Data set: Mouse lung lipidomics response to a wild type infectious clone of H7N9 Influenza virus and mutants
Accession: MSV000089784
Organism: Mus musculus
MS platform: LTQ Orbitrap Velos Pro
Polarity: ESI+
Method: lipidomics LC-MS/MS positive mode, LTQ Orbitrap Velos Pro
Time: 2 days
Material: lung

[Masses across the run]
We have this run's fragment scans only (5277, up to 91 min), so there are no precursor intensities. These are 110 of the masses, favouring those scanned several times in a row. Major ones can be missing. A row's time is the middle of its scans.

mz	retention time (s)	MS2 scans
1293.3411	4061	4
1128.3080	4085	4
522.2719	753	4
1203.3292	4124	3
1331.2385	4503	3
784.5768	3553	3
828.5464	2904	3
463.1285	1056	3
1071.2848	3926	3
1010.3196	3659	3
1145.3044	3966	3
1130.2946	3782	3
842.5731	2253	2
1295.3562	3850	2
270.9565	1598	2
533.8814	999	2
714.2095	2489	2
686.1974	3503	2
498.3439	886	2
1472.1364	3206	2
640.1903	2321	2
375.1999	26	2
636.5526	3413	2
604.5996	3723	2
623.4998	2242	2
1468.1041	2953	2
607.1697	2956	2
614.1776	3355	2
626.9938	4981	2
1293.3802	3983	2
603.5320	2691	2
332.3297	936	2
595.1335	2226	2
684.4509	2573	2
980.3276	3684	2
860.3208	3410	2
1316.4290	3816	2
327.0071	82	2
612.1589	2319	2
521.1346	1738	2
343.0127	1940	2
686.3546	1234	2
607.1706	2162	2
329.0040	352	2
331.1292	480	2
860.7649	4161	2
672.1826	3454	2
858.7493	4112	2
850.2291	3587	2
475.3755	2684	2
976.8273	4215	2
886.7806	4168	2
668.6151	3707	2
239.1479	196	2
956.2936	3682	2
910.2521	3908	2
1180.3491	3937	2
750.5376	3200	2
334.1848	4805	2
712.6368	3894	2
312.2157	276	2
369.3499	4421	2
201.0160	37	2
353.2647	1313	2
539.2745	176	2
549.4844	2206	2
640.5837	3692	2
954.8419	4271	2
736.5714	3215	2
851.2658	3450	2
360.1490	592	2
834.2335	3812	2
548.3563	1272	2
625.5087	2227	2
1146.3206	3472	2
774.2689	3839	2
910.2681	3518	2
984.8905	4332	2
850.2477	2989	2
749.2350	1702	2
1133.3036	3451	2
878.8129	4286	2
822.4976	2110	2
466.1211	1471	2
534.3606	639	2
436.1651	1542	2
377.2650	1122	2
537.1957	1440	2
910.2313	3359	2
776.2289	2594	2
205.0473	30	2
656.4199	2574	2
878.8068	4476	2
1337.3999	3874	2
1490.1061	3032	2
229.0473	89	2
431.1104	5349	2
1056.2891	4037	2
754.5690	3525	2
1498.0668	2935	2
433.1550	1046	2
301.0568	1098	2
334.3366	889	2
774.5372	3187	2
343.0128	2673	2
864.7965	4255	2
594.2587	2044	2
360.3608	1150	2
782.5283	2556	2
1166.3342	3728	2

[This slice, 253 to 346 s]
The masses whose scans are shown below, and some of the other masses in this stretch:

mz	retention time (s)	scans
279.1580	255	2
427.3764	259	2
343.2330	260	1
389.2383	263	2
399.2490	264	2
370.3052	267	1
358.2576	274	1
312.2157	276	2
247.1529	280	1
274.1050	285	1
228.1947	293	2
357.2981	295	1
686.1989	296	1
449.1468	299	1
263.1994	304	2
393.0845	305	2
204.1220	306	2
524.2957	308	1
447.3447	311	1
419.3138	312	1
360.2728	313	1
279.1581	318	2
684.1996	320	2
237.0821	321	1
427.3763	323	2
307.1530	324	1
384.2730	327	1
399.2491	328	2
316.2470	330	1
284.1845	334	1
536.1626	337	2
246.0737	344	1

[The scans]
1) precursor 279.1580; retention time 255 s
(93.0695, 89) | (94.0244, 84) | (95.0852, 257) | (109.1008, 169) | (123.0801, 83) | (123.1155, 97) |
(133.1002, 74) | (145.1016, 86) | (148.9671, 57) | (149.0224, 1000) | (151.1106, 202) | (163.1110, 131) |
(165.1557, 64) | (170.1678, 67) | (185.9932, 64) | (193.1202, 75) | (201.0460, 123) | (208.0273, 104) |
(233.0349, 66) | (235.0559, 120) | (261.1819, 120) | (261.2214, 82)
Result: Ion C16H23O4+, likely [M+H]+ of C16H22O4; structure open. Class: Benzene and substituted derivatives.
Fragment ions: 93.0695 C7H9+ | 95.0852 C7H11+ | 109.1008 C8H13+ | 123.0801 C8H11O+ | 123.1155 C9H15+ | 133.1002 C10H13+ | 145.1016 C11H13+ | 149.0224 C8H5O3+ | 151.1106 C10H15O+ | 163.1110 C11H15O+

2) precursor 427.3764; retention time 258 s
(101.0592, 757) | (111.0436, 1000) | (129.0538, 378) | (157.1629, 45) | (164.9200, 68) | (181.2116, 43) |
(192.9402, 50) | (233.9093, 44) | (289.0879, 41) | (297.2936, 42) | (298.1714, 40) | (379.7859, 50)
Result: Ion C26H51O4+, likely [M+H]+ of C26H50O4; structure open. Class: Fatty Acyls.
Possible structures for C26H50O4 [M+H]+ (probability): bis(8-methylnonyl) hexanedioate, CC(C)CCCCCCCOC(=O)CCCCC(=O)OCCCCCCCC(C)C 21% | didecyl hexanedioate, CCCCCCCCCCOC(=O)CCCCC(=O)OCCCCCCCCCC 8% | bis(5-methyl-2-propan-2-ylhexyl) hexanedioate, CC(C)CCC(COC(=O)CCCCC(=O)OCC(CCC(C)C)C(C)C)C(C)C 3% | not listed 68%
Fragment ions: 101.0592 C5H9O2+ | 111.0436 C6H7O2+ | 129.0538 C6H9O3+

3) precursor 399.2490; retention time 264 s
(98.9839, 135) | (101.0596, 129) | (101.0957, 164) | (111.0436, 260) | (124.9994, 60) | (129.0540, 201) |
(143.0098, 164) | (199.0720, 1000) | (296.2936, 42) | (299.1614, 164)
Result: [M+H]+ of C18H39O7P; probably Tri(butoxyethyl)phosphate, CCCCOCCOP(=O)(OCCOCCCC)OCCOCCCC or a near isomer. Class: Organic phosphoric acids and derivatives.
Possible structures for C18H39O7P [M+H]+ (probability): Tri(butoxyethyl)phosphate, CCCCOCCOP(=O)(OCCOCCCC)OCCOCCCC 45% | not listed 55%
Fragment ions: 98.9839 H4O4P+ | 101.0596 C5H9O2+ | 101.0957 C6H13O+ | 111.0436 C6H7O2+ | 124.9994 C2H6O4P+ | 129.0540 C6H9O3+ | 143.0098 C2H8O5P+ | 199.0720 C6H16O5P+ | 299.1614 C12H28O6P+

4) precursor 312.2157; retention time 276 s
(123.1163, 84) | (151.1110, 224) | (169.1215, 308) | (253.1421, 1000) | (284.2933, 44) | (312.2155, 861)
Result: Composition C17H30NO4+; not identified further. Class: Fatty Acyls.
Fragment ions: 123.1163 C9H15+ | 151.1110 C10H15O+ | 169.1215 C10H17O2+ | 253.1421 C14H21O4+ | 312.2155 C17H30NO4+ precursor

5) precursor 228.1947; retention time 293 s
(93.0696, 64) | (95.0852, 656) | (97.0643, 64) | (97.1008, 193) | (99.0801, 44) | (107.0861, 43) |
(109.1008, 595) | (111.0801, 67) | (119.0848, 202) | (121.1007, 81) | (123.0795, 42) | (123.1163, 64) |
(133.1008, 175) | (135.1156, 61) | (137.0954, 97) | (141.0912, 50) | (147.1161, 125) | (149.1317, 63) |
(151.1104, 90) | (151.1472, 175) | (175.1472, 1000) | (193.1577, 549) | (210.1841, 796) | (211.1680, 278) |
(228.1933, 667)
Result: Composition C13H26NO2+; not identified further. Class: Fatty Acyls.
Fragment ions: 93.0696 C7H9+ | 95.0852 C7H11+ | 97.0643 C6H9O+ | 97.1008 C7H13+ | 99.0801 C6H11O+ | 109.1008 C8H13+ | 111.0801 C7H11O+ | 119.0848 C9H11+ | 121.1007 C9H13+ | 123.0795 C8H11O+ | 123.1163 C9H15+ | 133.1008 C10H13+ | 135.1156 C10H15+ | 141.0912 C8H13O2+ | 147.1161 C11H15+ | 149.1317 C11H17+ | 151.1104 C10H15O+ | 151.1472 C11H19+ | 175.1472 C13H19+ | 193.1577 C13H21O+ | 210.1841 C13H24NO+ | 211.1680 C13H23O2+ | 228.1933 C13H26NO2+ precursor

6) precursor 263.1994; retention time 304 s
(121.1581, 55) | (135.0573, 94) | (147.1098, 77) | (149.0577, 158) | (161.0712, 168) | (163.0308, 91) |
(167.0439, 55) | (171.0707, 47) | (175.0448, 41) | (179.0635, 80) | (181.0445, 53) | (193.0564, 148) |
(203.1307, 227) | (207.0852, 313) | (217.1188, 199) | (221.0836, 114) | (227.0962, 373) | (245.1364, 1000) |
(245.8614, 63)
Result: Composition C17H27O2+; not identified further. A better scan would help confirm this. Some main peaks are unassigned, so the spectrum may be mixed.

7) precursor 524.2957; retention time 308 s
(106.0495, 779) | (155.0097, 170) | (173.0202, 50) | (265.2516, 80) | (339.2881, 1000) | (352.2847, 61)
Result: [M+H]+ of LPS 18:1, C24H46NO9P.
Fragment ions: 106.0495 C3H8NO3+ | 155.0097 C3H8O5P+ | 173.0202 C3H10O6P+ | 265.2516 C18H33O+ | 339.2881 C21H39O3+ | 352.2847 C21H38NO3+

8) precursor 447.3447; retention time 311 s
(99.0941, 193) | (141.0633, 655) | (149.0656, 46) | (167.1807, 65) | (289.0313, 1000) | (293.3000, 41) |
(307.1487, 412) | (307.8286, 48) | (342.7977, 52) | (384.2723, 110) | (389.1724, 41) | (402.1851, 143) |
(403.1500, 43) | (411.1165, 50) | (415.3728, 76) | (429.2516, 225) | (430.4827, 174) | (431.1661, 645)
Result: Best ion formula, uncertain: C28H47O4+. A better scan would help confirm this. Some main peaks are unassigned, so the spectrum may be mixed.

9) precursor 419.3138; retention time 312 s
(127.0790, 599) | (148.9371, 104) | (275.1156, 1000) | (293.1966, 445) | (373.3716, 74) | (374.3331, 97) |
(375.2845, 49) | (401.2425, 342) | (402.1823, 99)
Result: Best ion formula, uncertain: C26H43O4+. A better scan would help confirm this. Some main peaks are unassigned, so the spectrum may be mixed.

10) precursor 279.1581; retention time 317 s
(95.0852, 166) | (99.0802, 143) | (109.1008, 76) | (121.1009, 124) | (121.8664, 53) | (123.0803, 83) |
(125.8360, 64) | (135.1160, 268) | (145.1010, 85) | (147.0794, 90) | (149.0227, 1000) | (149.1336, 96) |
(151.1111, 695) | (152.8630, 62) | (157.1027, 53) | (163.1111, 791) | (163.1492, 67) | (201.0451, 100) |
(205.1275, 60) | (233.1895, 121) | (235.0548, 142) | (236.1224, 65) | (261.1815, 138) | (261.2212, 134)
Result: Ion C16H23O4+, likely [M+H]+ of C16H22O4; structure open.
Fragment ions: 95.0852 C7H11+ | 99.0802 C6H11O+ | 109.1008 C8H13+ | 121.1009 C9H13+ | 123.0803 C8H11O+ | 135.1160 C10H15+ | 145.1010 C11H13+ | 147.0794 C10H11O+ | 149.0227 C8H5O3+ | 151.1111 C10H15O+ | 163.1111 C11H15O+

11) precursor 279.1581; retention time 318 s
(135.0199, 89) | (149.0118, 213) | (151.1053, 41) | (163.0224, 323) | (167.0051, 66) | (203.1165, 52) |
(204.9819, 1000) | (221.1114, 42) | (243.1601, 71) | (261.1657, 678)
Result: Composition C16H23O4+; not identified further. A better scan would help confirm this. Some main peaks are unassigned, so the spectrum may be mixed.

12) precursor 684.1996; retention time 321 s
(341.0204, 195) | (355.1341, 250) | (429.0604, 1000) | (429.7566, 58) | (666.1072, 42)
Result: Reads as siloxane background ion. A better scan would help confirm this.

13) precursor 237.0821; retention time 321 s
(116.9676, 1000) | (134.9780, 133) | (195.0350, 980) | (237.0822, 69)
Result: Reads as inorganic or metal-containing ion.

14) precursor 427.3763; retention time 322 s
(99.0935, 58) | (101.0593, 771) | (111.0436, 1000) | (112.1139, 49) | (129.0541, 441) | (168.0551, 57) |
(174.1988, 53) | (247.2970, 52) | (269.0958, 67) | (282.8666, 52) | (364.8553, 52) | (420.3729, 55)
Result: Ion C26H51O4+, likely [M+H]+ of C26H50O4; structure open. Class: Fatty Acyls.
Possible structures for C26H50O4 [M+H]+ (probability): bis(8-methylnonyl) hexanedioate, CC(C)CCCCCCCOC(=O)CCCCC(=O)OCCCCCCCC(C)C 21% | didecyl hexanedioate, CCCCCCCCCCOC(=O)CCCCC(=O)OCCCCCCCCCC 8% | bis(5-methyl-2-propan-2-ylhexyl) hexanedioate, CC(C)CCC(COC(=O)CCCCC(=O)OCC(CCC(C)C)C(C)C)C(C)C 3% | not listed 68%
Fragment ions: 101.0593 C5H9O2+ | 111.0436 C6H7O2+ | 129.0541 C6H9O3+

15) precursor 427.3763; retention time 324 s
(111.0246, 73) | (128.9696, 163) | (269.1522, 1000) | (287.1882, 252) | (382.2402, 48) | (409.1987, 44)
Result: Composition C26H51O4+; not identified further. A better scan would help confirm this. Some main peaks are unassigned, so the spectrum may be mixed.

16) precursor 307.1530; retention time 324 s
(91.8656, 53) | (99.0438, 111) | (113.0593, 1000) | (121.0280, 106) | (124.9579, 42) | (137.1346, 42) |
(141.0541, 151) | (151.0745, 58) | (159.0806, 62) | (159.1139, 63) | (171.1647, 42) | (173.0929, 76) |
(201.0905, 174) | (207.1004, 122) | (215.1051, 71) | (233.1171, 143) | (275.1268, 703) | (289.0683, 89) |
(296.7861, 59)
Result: Best ion formula, uncertain: C17H23O5+.
Fragment ions: 99.0438 C5H7O2+ | 113.0593 C6H9O2+ | 121.0280 C7H5O2+ | 141.0541 C7H9O3+ | 151.0745 C9H11O2+ | 159.0806 C11H11O+ | 201.0905 C13H13O2+ | 207.1004 C12H15O3+ | 215.1051 C14H15O2+ | 233.1171 C14H17O3+ | 275.1268 C16H19O4+

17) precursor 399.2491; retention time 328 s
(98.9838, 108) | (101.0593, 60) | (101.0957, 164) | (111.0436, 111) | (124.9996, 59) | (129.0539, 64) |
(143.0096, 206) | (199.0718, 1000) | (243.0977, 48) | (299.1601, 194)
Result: Tentative: Tri(butoxyethyl)phosphate (C18H39O7P, [M+H]+), CCCCOCCOP(=O)(OCCOCCCC)OCCOCCCC, or a close isomer. Compound class: Organic acids and derivatives / Organic phosphoric acids and derivatives.
Fragment ions: 98.9838 H4O4P+ | 101.0957 C6H13O+ | 124.9996 C2H6O4P+ | 143.0096 C2H8O5P+ | 199.0718 C6H16O5P+ | 243.0977 C8H20O6P+ | 299.1601 C12H28O6P+

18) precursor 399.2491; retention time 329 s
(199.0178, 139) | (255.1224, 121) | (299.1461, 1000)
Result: Composition C18H40O7P+; not identified further. A better scan would help confirm this. Some main peaks are unassigned, so the spectrum may be mixed.

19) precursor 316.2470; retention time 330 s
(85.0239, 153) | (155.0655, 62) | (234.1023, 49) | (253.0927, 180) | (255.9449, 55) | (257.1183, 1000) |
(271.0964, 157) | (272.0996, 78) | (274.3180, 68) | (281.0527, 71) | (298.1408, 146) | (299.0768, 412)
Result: Composition C17H34NO4+; not identified further. A better scan would help confirm this. Some main peaks are unassigned, so the spectrum may be mixed.

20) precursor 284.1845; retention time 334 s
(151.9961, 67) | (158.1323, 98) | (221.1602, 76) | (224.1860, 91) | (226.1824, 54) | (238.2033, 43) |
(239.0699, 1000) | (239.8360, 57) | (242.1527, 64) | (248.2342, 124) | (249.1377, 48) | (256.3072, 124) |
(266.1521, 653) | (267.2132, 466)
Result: Best ion formula, uncertain: C15H26NO4+. A better scan would help confirm this. Some main peaks are unassigned, so the spectrum may be mixed.

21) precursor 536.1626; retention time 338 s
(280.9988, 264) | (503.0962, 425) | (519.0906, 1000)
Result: Reads as siloxane background ion. A better scan would help confirm this.

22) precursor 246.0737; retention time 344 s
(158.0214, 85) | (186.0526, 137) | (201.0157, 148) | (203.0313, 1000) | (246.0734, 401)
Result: Precursor loses C2H7N to 201.0157, C2H4O2 to 186.0526.

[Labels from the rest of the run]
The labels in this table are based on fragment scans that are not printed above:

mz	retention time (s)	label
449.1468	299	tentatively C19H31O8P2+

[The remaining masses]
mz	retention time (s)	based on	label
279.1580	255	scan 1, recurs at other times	probably C16H22O4 [M+H]+ (perhaps background, or a peak's tail)
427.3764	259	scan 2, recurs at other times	probably C26H50O4 [M+H]+ (perhaps background, or a peak's tail)
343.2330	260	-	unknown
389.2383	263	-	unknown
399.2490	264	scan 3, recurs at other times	likely Tri(butoxyethyl)phosphate or an isomer, C18H39O7P [M+H]+, usually a lab contaminant (perhaps background, or a peak's tail)
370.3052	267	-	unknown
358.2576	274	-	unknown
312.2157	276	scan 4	C17H30NO4+
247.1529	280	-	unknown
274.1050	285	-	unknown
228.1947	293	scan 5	C13H26NO2+
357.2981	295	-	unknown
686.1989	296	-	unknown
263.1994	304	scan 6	probably C17H27O2+ (the spectrum may be mixed)
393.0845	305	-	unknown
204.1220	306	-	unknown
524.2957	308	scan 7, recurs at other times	LPS 18:1, C24H46NO9P [M+H]+ (perhaps background, or a peak's tail)
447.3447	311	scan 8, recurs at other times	tentatively C28H47O4+ (the spectrum may be mixed) (perhaps background, or a peak's tail)
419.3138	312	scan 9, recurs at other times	tentatively C26H43O4+ (the spectrum may be mixed) (perhaps background, or a peak's tail)
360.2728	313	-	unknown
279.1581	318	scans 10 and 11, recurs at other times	probably C16H22O4 [M+H]+ (perhaps background, or a peak's tail)
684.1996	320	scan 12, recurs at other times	probably a siloxane background ion (perhaps background, or a peak's tail)
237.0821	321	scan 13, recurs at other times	probably an inorganic or metal-containing ion (perhaps background, or a peak's tail)
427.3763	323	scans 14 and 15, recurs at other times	probably C26H50O4 [M+H]+ (perhaps background, or a peak's tail)
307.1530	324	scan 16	tentatively C17H23O5+
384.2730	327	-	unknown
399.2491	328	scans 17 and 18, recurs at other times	tentatively Tri(butoxyethyl)phosphate or an isomer, C18H39O7P [M+H]+, usually a lab contaminant (perhaps background, or a peak's tail)
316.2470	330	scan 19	probably C17H34NO4+ (the spectrum may be mixed)
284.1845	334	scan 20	tentatively C15H26NO4+ (the spectrum may be mixed)
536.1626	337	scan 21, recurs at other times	probably a siloxane background ion (perhaps background, or a peak's tail)
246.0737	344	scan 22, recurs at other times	unknown (perhaps background, or a peak's tail)